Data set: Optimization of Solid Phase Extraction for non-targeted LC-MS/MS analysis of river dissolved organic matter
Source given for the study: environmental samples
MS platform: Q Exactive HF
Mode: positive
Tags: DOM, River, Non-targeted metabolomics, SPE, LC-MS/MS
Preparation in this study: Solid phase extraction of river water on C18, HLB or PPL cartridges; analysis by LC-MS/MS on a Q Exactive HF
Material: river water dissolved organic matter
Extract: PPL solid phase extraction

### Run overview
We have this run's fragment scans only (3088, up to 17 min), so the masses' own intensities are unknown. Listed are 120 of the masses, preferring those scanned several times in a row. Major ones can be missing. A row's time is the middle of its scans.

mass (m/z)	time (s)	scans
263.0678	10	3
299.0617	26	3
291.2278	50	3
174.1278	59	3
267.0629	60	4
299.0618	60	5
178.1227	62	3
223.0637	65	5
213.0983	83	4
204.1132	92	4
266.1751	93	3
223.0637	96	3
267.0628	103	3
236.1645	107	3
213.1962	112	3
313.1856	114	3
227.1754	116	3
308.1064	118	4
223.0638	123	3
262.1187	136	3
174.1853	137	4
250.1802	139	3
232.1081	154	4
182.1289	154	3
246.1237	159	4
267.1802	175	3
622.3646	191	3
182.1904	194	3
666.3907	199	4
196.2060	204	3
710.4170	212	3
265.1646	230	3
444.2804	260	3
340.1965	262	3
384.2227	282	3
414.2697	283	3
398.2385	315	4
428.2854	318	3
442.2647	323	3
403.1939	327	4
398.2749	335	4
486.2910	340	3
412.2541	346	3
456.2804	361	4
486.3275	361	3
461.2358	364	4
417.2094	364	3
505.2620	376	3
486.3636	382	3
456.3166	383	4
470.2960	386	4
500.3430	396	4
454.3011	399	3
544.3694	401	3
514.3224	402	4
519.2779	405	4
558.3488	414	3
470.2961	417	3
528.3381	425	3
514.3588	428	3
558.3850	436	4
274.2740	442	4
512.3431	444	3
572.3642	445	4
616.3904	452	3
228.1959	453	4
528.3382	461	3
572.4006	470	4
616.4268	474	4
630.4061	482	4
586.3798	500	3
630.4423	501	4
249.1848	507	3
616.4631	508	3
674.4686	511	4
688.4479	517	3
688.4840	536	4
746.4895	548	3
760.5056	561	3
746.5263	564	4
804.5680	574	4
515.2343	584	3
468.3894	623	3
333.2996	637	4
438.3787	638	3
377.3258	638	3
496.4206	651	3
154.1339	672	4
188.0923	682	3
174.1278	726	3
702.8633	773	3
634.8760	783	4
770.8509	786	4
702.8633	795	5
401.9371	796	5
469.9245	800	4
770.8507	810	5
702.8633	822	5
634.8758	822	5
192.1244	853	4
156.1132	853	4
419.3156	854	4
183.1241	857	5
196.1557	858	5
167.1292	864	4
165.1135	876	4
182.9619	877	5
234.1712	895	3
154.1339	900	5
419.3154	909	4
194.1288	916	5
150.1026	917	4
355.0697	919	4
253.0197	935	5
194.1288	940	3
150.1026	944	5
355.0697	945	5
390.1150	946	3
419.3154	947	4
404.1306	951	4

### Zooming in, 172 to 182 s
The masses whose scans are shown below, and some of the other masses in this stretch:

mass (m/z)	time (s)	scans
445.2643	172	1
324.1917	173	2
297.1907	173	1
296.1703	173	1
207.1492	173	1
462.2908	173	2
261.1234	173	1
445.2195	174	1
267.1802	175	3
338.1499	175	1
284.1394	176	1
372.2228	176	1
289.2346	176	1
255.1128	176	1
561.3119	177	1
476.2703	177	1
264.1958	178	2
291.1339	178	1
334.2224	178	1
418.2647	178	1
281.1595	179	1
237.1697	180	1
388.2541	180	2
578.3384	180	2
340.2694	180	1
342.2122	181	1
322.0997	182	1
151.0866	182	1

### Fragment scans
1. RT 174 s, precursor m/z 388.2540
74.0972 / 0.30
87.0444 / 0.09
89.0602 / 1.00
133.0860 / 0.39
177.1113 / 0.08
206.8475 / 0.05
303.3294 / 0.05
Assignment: Ion formula C16H38NO9+; adduct and structure open. Class: Organooxygen compounds.
Peaks:
  m/z 87.0444 C4H7O2+
  m/z 89.0602 C4H9O2+
  m/z 133.0860 C6H13O3+

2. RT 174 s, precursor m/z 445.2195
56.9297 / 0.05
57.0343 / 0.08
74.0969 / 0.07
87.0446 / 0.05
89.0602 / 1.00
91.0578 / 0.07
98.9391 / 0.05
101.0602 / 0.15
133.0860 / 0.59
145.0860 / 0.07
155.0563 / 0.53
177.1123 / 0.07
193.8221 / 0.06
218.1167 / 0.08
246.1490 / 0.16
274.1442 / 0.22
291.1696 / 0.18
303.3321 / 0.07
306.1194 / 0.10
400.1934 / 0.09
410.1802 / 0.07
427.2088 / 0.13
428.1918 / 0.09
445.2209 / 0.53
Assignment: Mass differences fit H2O to 427.2088. Fragments with one fitting formula: 145.0860 C7H13O3+, 133.0860 C6H13O3+, 101.0602 C5H9O2+, 89.0602 C4H9O2+, 74.0969 C4H12N+.

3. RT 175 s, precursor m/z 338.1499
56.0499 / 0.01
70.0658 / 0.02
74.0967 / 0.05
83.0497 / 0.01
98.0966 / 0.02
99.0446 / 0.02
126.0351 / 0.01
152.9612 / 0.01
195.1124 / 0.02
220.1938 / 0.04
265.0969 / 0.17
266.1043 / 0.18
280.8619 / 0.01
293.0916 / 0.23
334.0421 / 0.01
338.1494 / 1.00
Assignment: [M+H]+ of C19H19N3O3, probably Zolpidem carboxylic acid, Cc1ccc2nc(-c3ccc(C(=O)O)cc3)c(CC(=O)N(C)C)n2c1. Class: Azoles.
Chance of each structure for C19H19N3O3 [M+H]+:
  Zolpidem carboxylic acid, Cc1ccc2nc(-c3ccc(C(=O)O)cc3)c(CC(=O)N(C)C)n2c1: 0.81
  Cc1ccc(-c2nc3ccc(C(=O)O)cn3c2CC(=O)N(C)C)cc1: 0.09
  something else: 0.10
Peaks:
  m/z 56.0499 C3H6N+
  m/z 70.0658 C4H8N+
  m/z 74.0967 C4H12N+
  m/z 83.0497 C5H7O+
  m/z 98.0966 C6H12N+
  m/z 99.0446 C5H7O2+
  m/z 195.1124 C10H15N2O2+
  m/z 265.0969 C16H13N2O2+ (*Cc1c(-c2ccc(C(=O)O)cc2)nc2ccc(C)cn12)
  m/z 293.0916 C17H13N2O3+ loss of C2H7N
  m/z 338.1494 precursor

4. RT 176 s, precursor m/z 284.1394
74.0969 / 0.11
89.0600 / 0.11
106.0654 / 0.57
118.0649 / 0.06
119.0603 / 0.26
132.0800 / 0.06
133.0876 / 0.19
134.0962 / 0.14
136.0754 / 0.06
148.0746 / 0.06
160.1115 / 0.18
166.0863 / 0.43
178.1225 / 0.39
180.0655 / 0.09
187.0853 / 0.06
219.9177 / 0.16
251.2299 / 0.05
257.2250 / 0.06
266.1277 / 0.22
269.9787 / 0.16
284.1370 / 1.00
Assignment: Fragments with one fitting formula: 134.0962 C9H12N+, 119.0603 C7H7N2+, 118.0649 C8H8N+, 106.0654 C7H8N+, 74.0969 C4H12N+.

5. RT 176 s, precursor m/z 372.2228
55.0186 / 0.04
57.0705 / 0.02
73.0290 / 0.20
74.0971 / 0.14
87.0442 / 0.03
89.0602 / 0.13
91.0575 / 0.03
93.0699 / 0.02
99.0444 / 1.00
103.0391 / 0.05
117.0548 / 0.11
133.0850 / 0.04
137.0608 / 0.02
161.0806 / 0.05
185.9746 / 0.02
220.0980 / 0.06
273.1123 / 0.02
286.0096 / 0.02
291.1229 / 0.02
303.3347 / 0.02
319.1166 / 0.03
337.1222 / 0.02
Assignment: C15H34NO9+; most likely C15H30O9 as [M+NH4]+. No structure assigned. Class: Carboxylic acids and derivatives.
Peaks:
  m/z 73.0290 C3H5O2+
  m/z 89.0602 C4H9O2+
  m/z 99.0444 C5H7O2+
  m/z 103.0391 C4H7O3+
  m/z 117.0548 C5H9O3+
  m/z 161.0806 C7H13O4+

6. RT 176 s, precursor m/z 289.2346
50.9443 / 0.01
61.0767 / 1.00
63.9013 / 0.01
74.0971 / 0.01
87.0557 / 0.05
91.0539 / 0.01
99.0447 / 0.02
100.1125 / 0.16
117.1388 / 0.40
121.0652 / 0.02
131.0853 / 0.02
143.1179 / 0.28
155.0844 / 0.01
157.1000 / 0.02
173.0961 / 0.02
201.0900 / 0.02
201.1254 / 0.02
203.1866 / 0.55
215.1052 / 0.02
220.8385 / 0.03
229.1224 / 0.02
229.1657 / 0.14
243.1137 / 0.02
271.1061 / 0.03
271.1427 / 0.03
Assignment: C12H29N6O2+; most likely C12H28N6O2 as [M+H]+. No structure assigned.
Chance of each structure for C12H28N6O2 [M+H]+:
  CN(C)NC(=O)NCCCCCCNC(=O)NN(C)C: 0.42
  NCCNC(=O)NCCCCCCNC(=O)NCCN: 0.20
  something else: 0.38
Peaks:
  m/z 61.0767 C2H9N2+
  m/z 87.0557 C3H7N2O+
  m/z 100.1125 C6H14N+
  m/z 117.1388 C6H17N2+
  m/z 143.1179 C7H15N2O+
  m/z 203.1866 C9H23N4O+ loss of C3H6N2O
  m/z 229.1657 C10H21N4O2+ loss of C2H8N2

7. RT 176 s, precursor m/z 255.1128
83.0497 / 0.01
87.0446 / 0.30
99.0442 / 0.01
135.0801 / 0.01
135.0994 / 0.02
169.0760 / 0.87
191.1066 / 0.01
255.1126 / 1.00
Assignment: C15H15N2O2+; most likely C15H14N2O2 as [M+H]+. No structure assigned.
Peaks:
  m/z 87.0446 C4H7O2+
  m/z 169.0760 C11H9N2+ loss of C4H6O2
  m/z 255.1126 precursor

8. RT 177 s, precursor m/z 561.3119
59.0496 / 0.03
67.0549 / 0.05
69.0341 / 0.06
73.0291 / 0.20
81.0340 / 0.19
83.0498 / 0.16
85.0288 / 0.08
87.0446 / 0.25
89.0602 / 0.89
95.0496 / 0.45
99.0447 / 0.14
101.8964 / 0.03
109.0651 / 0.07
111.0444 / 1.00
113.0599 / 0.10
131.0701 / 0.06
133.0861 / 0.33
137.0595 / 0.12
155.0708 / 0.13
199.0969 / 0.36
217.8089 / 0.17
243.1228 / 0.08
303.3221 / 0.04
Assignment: Ion formula C24H49O14+; adduct and structure open. Another ion of the same compound would help confirm this.
Peaks:
  m/z 67.0549 C5H7+
  m/z 69.0341 C4H5O+
  m/z 73.0291 C3H5O2+
  m/z 81.0340 C5H5O+
  m/z 83.0498 C5H7O+
  m/z 85.0288 C4H5O2+
  m/z 87.0446 C4H7O2+
  m/z 89.0602 C4H9O2+
  m/z 95.0496 C6H7O+
  m/z 99.0447 C5H7O2+
  m/z 109.0651 C7H9O+
  m/z 111.0444 C6H7O2+
  m/z 113.0599 C6H9O2+
  m/z 131.0701 C6H11O3+
  m/z 133.0861 C6H13O3+
  m/z 137.0595 C8H9O2+
  m/z 155.0708 C8H11O3+
  m/z 199.0969 C10H15O4+
  m/z 243.1228 C12H19O5+

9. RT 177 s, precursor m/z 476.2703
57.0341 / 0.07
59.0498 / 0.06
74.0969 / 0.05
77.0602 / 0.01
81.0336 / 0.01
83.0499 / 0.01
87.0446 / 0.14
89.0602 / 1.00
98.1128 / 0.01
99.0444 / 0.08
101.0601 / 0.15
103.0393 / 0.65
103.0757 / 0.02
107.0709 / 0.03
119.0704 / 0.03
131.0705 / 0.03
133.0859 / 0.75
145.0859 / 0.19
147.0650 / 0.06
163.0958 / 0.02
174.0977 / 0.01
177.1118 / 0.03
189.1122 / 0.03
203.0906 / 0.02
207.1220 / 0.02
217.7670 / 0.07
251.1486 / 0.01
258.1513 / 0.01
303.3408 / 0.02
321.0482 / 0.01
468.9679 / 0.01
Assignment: C19H42NO12+; most likely C19H38O12 as [M+NH4]+. No structure assigned.
Peaks:
  m/z 57.0341 C3H5O+
  m/z 59.0498 C3H7O+
  m/z 87.0446 C4H7O2+
  m/z 89.0602 C4H9O2+
  m/z 99.0444 C5H7O2+
  m/z 101.0601 C5H9O2+
  m/z 103.0393 C4H7O3+
  m/z 133.0859 C6H13O3+
  m/z 145.0859 C7H13O3+
  m/z 147.0650 C6H11O4+

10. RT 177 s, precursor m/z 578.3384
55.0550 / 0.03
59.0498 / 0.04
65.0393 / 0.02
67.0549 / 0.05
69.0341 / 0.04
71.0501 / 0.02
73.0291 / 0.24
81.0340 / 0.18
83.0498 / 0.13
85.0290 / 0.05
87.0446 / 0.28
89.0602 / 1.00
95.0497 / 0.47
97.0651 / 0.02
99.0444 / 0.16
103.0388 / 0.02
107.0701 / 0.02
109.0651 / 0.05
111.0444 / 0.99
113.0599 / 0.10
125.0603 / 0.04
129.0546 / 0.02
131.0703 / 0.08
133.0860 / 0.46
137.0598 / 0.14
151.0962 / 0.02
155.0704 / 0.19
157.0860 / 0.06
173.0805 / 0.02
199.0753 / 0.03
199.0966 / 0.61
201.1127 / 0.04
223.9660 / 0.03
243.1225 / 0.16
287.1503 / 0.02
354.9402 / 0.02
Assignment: C24H52NO14+; most likely C24H48O14 as [M+NH4]+. No structure assigned. Class: Organooxygen compounds.
Peaks:
  m/z 67.0549 C5H7+
  m/z 73.0291 C3H5O2+
  m/z 81.0340 C5H5O+
  m/z 83.0498 C5H7O+
  m/z 85.0290 C4H5O2+
  m/z 87.0446 C4H7O2+
  m/z 89.0602 C4H9O2+
  m/z 95.0497 C6H7O+
  m/z 99.0444 C5H7O2+
  m/z 109.0651 C7H9O+
  m/z 111.0444 C6H7O2+
  m/z 113.0599 C6H9O2+
  m/z 125.0603 C7H9O2+
  m/z 131.0703 C6H11O3+
  m/z 133.0860 C6H13O3+
  m/z 137.0598 C8H9O2+
  m/z 155.0704 C8H11O3+
  m/z 157.0860 C8H13O3+
  m/z 199.0966 C10H15O4+
  m/z 243.1225 C12H19O5+

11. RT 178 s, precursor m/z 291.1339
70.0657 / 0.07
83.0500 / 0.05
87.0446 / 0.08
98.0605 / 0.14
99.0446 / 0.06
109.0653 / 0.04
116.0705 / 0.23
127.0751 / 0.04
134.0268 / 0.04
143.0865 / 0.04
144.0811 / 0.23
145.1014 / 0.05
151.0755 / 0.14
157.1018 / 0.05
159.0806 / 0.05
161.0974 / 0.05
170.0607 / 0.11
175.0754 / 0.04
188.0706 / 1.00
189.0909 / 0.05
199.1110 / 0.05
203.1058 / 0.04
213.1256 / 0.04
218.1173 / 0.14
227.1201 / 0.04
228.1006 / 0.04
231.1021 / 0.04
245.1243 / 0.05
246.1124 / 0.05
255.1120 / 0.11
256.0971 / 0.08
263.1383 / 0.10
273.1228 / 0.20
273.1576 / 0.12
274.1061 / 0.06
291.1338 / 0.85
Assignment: [M+H]+ of C15H18N2O4, probably O=C(O)CCCNC(Cc1c[nH]c2ccccc12)C(=O)O.
Chance of each structure for C15H18N2O4 [M+H]+:
  O=C(O)CCCNC(Cc1c[nH]c2ccccc12)C(=O)O: 0.84
  O=C(O)CCC(NCCc1c[nH]c2ccccc12)C(=O)O: 0.06
  something else: 0.10
Peaks:
  m/z 70.0657 C4H8N+
  m/z 83.0500 C5H7O+
  m/z 87.0446 C4H7O2+ (*CCCC(=O)O)
  m/z 98.0605 C5H8NO+
  m/z 99.0446 C5H7O2+
  m/z 109.0653 C7H9O+
  m/z 116.0705 C5H10NO2+
  m/z 127.0751 C7H11O2+
  m/z 143.0865 C11H11+
  m/z 144.0811 C10H10N+
  m/z 145.1014 C11H13+
  m/z 151.0755 C9H11O2+
  m/z 157.1018 C12H13+
  m/z 159.0806 C11H11O+
  m/z 170.0607 C11H8NO+
  m/z 175.0754 C11H11O2+
  m/z 188.0706 C11H10NO2+ (*C(Cc1c[nH]c2ccccc12)C(=O)O)
  m/z 189.0909 C12H13O2+
  m/z 218.1173 C13H16NO2+ loss of C2H3NO2
  m/z 231.1021 C14H15O3+ loss of CH4N2O
  m/z 246.1124 C14H16NO3+ loss of CH3NO
  m/z 256.0971 C15H14NO3+ loss of H2O + NH3
  m/z 291.1338 precursor

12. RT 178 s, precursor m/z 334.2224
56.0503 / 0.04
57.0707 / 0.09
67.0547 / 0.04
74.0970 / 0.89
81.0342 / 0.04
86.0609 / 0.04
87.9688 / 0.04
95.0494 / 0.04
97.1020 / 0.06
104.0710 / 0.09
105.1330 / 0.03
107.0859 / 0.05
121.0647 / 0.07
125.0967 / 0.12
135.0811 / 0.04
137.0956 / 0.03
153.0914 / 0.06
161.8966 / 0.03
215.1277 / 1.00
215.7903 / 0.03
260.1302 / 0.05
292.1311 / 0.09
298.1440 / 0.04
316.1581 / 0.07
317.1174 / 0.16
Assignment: Tentative composition C16H32NO6+.
Peaks:
  m/z 56.0503 C3H6N+
  m/z 57.0707 C4H9+
  m/z 67.0547 C5H7+
  m/z 74.0970 C4H12N+
  m/z 97.1020 C7H13+
  m/z 104.0710 C4H10NO2+
  m/z 107.0859 C8H11+
  m/z 121.0647 C8H9O+
  m/z 125.0967 C8H13O+
  m/z 153.0914 C9H13O2+
  m/z 215.1277 C11H19O4+

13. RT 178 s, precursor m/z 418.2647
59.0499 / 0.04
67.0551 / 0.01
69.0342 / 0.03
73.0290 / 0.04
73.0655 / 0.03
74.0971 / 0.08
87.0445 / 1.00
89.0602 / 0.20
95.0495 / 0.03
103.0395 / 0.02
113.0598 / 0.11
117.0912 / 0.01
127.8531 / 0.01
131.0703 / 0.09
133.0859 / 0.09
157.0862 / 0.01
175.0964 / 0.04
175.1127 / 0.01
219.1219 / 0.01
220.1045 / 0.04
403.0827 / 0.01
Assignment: Tentatively COC(O)COCCOCCOCCOCCOCCOCCOCCO or a related isomer (C17H36O10, [M+NH4]+).
Chance of each structure for C17H36O10 [M+NH4]+:
  COC(O)COCCOCCOCCOCCOCCOCCOCCO: 0.17
  something else: 0.83
Peaks:
  m/z 87.0445 C4H7O2+
  m/z 89.0602 C4H9O2+
  m/z 113.0598 C6H9O2+
  m/z 131.0703 C6H11O3+
  m/z 133.0859 C6H13O3+
  m/z 175.0964 C8H15O4+

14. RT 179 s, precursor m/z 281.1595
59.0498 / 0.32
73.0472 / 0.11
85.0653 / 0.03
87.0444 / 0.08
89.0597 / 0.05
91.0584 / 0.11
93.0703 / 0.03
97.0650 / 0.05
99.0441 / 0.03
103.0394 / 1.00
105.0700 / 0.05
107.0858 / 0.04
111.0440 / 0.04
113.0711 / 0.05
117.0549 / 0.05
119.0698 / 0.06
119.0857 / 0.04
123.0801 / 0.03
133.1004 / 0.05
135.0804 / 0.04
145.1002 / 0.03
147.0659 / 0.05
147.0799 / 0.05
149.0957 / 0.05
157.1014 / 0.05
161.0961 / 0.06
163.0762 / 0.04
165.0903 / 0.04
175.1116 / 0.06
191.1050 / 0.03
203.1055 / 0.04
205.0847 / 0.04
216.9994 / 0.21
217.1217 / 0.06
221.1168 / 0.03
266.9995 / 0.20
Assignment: C12H25O7+; most likely C12H24O7 as [M+H]+. No structure assigned.
Peaks:
  m/z 59.0498 C3H7O+
  m/z 87.0444 C4H7O2+
  m/z 89.0597 C4H9O2+
  m/z 97.0650 C6H9O+
  m/z 103.0394 C4H7O3+
  m/z 105.0700 C8H9+
  m/z 111.0440 C6H7O2+
  m/z 117.0549 C5H9O3+
  m/z 119.0698 C5H11O3+
  m/z 119.0857 C9H11+
  m/z 135.0804 C9H11O+
  m/z 147.0659 C6H11O4+
  m/z 147.0799 C10H11O+
  m/z 149.0957 C10H13O+
  m/z 161.0961 C11H13O+
  m/z 163.0762 C10H11O2+

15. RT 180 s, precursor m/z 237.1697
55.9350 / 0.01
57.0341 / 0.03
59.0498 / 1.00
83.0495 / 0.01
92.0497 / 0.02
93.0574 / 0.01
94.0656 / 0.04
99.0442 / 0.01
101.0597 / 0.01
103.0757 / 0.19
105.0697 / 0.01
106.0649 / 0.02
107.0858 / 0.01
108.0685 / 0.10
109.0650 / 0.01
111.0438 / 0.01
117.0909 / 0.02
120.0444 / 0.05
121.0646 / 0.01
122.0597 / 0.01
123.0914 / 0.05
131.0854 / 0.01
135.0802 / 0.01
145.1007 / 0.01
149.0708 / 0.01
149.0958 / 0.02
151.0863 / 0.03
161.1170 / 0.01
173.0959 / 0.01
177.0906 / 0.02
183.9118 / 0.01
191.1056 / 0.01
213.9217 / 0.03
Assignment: C11H25O5+; most likely C11H24O5 as [M+H]+. No structure assigned. A better scan would help confirm this.
Peaks:
  m/z 59.0498 C3H7O+
  m/z 103.0757 C5H11O2+

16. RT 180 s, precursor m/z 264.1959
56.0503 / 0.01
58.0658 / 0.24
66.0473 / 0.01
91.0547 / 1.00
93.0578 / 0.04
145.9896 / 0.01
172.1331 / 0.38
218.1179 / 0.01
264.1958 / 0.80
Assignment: C16H26NO2+; most likely C16H26NO2 as [M]+. No structure assigned. Class: Benzene and substituted derivatives.
Chance of each structure for C16H26NO2 [M]+:
  C[N+](C)(CCCCCCC(=O)O)Cc1ccccc1 (in silico): 0.18
  something else: 0.82
Peaks:
  m/z 58.0658 C3H8N+
  m/z 91.0547 C7H7+
  m/z 172.1331 C9H18NO2+ loss of C7H8
  m/z 264.1958 precursor

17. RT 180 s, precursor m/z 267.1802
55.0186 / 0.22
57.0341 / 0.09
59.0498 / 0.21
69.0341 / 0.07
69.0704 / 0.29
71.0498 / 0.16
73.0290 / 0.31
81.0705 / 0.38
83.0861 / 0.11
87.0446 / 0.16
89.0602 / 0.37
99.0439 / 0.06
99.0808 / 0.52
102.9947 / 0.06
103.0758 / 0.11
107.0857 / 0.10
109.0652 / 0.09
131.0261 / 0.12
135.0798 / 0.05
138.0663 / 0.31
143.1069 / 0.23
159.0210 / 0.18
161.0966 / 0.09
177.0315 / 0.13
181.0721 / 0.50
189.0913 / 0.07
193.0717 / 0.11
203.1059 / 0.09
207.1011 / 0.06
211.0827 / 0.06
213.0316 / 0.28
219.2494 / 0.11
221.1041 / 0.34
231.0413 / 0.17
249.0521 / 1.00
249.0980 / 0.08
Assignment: Tentative composition C12H27O6+. A better scan would help confirm this.

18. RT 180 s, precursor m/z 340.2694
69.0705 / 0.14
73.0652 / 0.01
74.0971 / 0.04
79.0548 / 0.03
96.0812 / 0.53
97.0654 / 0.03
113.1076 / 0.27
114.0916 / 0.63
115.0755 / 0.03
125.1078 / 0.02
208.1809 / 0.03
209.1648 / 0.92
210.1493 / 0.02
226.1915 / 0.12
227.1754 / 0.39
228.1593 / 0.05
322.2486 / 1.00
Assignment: Fragments with one fitting formula: 114.0916 C6H12NO+, 113.1076 C6H13N2+, 96.0812 C6H10N+.

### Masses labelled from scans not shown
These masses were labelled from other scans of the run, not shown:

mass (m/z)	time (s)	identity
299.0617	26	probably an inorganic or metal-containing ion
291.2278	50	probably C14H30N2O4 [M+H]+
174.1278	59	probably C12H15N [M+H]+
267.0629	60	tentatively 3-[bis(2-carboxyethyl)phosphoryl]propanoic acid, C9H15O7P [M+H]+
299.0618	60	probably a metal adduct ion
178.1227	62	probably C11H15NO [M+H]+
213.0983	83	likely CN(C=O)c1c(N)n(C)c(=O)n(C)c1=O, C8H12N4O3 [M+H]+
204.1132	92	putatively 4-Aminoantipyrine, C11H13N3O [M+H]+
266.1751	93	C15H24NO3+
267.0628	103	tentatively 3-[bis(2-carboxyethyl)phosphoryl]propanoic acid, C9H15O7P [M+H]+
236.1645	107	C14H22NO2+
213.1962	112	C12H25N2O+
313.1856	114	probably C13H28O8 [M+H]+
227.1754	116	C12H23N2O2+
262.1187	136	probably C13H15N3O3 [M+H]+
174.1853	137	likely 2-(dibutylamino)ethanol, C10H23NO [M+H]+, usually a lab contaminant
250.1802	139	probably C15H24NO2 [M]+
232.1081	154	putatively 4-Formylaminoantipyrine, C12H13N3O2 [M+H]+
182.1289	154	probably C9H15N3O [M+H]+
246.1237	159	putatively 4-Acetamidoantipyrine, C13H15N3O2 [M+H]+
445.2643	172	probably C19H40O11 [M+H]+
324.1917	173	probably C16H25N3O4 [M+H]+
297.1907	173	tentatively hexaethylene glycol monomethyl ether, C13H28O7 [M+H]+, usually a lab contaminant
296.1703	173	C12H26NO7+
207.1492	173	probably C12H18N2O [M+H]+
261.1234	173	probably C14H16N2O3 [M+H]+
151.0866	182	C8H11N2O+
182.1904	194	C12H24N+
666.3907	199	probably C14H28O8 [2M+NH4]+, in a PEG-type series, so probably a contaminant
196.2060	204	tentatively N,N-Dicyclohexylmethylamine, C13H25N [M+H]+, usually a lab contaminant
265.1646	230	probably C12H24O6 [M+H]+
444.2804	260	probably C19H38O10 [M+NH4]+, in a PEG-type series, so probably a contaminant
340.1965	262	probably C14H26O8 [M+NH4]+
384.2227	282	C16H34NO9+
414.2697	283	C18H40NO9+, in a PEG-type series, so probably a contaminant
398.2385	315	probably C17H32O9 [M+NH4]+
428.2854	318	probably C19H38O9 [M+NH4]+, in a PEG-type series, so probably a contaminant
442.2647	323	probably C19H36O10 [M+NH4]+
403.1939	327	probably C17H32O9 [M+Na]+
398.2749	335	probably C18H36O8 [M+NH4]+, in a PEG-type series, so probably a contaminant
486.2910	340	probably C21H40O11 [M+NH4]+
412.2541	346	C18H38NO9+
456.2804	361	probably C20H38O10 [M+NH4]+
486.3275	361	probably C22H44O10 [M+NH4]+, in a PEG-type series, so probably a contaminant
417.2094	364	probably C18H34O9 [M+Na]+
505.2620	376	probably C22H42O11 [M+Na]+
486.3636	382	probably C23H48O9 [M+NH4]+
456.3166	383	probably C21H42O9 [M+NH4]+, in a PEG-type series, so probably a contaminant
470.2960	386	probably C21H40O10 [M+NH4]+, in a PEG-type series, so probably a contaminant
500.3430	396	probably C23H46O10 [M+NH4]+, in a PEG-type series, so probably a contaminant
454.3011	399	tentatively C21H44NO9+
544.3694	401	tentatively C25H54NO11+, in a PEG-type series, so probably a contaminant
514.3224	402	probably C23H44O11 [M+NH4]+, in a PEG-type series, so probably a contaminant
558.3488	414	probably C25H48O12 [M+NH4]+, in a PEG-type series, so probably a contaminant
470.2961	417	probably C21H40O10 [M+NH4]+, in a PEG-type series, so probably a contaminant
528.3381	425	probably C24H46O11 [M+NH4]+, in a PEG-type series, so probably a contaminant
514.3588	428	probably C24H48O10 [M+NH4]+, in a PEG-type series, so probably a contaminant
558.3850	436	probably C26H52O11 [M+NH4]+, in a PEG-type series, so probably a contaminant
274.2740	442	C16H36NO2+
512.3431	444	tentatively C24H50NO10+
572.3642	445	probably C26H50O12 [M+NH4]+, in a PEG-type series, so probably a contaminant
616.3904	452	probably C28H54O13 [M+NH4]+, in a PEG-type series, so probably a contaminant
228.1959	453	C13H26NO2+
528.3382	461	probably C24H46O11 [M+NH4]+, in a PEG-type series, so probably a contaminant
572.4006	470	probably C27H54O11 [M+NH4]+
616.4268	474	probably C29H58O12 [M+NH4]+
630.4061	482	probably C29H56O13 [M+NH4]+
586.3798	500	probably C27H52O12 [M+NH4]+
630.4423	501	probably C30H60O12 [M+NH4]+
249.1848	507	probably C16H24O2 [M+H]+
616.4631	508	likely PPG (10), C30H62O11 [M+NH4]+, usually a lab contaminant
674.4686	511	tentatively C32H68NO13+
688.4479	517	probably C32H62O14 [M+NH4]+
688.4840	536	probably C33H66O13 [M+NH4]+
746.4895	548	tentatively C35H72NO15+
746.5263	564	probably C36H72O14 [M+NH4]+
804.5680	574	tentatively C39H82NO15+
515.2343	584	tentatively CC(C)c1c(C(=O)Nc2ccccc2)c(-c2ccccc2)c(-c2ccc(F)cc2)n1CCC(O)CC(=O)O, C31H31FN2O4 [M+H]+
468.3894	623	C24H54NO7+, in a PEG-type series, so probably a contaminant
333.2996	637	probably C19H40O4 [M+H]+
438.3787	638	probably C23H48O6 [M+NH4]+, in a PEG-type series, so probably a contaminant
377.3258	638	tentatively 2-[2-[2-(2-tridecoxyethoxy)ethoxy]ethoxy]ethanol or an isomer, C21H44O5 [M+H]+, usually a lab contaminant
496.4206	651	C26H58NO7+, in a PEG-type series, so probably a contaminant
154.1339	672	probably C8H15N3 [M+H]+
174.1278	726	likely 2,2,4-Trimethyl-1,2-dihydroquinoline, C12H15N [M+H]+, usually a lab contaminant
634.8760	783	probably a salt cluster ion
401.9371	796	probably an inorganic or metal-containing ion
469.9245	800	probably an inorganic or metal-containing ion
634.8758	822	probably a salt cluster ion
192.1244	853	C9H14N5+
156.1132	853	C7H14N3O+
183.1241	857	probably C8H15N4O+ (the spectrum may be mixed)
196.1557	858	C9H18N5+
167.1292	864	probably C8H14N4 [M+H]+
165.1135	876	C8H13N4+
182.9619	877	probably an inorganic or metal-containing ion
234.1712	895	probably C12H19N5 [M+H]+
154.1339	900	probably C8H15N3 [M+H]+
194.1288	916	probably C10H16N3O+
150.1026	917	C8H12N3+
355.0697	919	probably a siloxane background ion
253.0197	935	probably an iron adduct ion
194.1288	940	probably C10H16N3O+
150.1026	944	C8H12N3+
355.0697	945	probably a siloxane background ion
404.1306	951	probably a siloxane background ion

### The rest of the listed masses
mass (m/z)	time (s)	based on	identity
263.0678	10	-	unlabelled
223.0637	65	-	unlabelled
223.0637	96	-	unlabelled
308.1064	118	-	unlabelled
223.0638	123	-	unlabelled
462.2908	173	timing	probably [M+NH4]+ of the molecule that gives 445.2643 (C19H40O11)
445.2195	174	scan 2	unlabelled
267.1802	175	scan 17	tentatively C12H27O6+
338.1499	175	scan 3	likely Zolpidem carboxylic acid, C19H19N3O3 [M+H]+
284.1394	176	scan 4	unlabelled
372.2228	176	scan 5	probably C15H30O9 [M+NH4]+
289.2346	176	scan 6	probably C12H28N6O2 [M+H]+
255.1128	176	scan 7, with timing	probably [M+H-2H2O]+ of the molecule that gives 291.1339 (likely O=C(O)CCCNC(Cc1c[nH]c2ccccc12)C(=O)O)
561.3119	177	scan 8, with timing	probably [M+H]+ of the molecule that gives 578.3384 (C24H48O14), in a PEG-type series, so probably a contaminant
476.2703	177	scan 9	probably C19H38O12 [M+NH4]+
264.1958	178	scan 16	probably C16H26NO2 [M]+
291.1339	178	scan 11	likely O=C(O)CCCNC(Cc1c[nH]c2ccccc12)C(=O)O, C15H18N2O4 [M+H]+
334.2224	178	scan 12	tentatively C16H32NO6+
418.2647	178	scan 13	tentatively COC(O)COCCOCCOCCOCCOCCOCCOCCO or an isomer, C17H36O10 [M+NH4]+, usually a lab contaminant
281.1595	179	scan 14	probably C12H24O7 [M+H]+
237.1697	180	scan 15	probably C11H24O5 [M+H]+
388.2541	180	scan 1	C16H38NO9+
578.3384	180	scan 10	probably C24H48O14 [M+NH4]+, in a PEG-type series, so probably a contaminant
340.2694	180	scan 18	unlabelled
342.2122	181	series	likely an ethoxylated polymer, in a series 44.026 Da apart in neutral mass
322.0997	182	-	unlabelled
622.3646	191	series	likely an ethoxylated polymer, in a series 44.026 Da apart in neutral mass
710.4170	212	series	likely an ethoxylated polymer, in a series 44.026 Da apart in neutral mass
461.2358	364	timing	probably [M+Na]+ of the molecule that gives 456.2804 (C20H38O10)
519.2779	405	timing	probably [M+Na]+ of the molecule that gives 514.3224 (C23H44O11), in a PEG-type series, so probably a contaminant
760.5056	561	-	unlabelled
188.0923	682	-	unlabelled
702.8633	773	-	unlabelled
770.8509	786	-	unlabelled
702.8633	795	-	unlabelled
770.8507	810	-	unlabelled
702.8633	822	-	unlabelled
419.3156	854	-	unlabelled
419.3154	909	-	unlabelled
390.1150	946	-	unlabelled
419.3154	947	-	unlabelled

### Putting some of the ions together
- At 172 s, 2 masses probably come from one molecule, C19H40O11: 445.2643 [M+H]+ and 462.2908 [M+NH4]+.
- At 178 s, 2 masses probably come from one molecule, likely O=C(O)CCCNC(Cc1c[nH]c2ccccc12)C(=O)O (C15H18N2O4): 291.1339 [M+H]+ and 255.1128 [M+H-2H2O]+.
- At 180 s, 2 masses probably come from one molecule, C24H48O14, in a PEG-type series, so probably a contaminant: 578.3384 [M+NH4]+ and 561.3119 [M+H]+.
- At 361 s, 2 masses probably come from one molecule, C20H38O10: 456.2804 [M+NH4]+ and 461.2358 [M+Na]+.
- At 402 s, 2 masses probably come from one molecule, C23H44O11, in a PEG-type series, so probably a contaminant: 514.3224 [M+NH4]+ and 519.2779 [M+Na]+.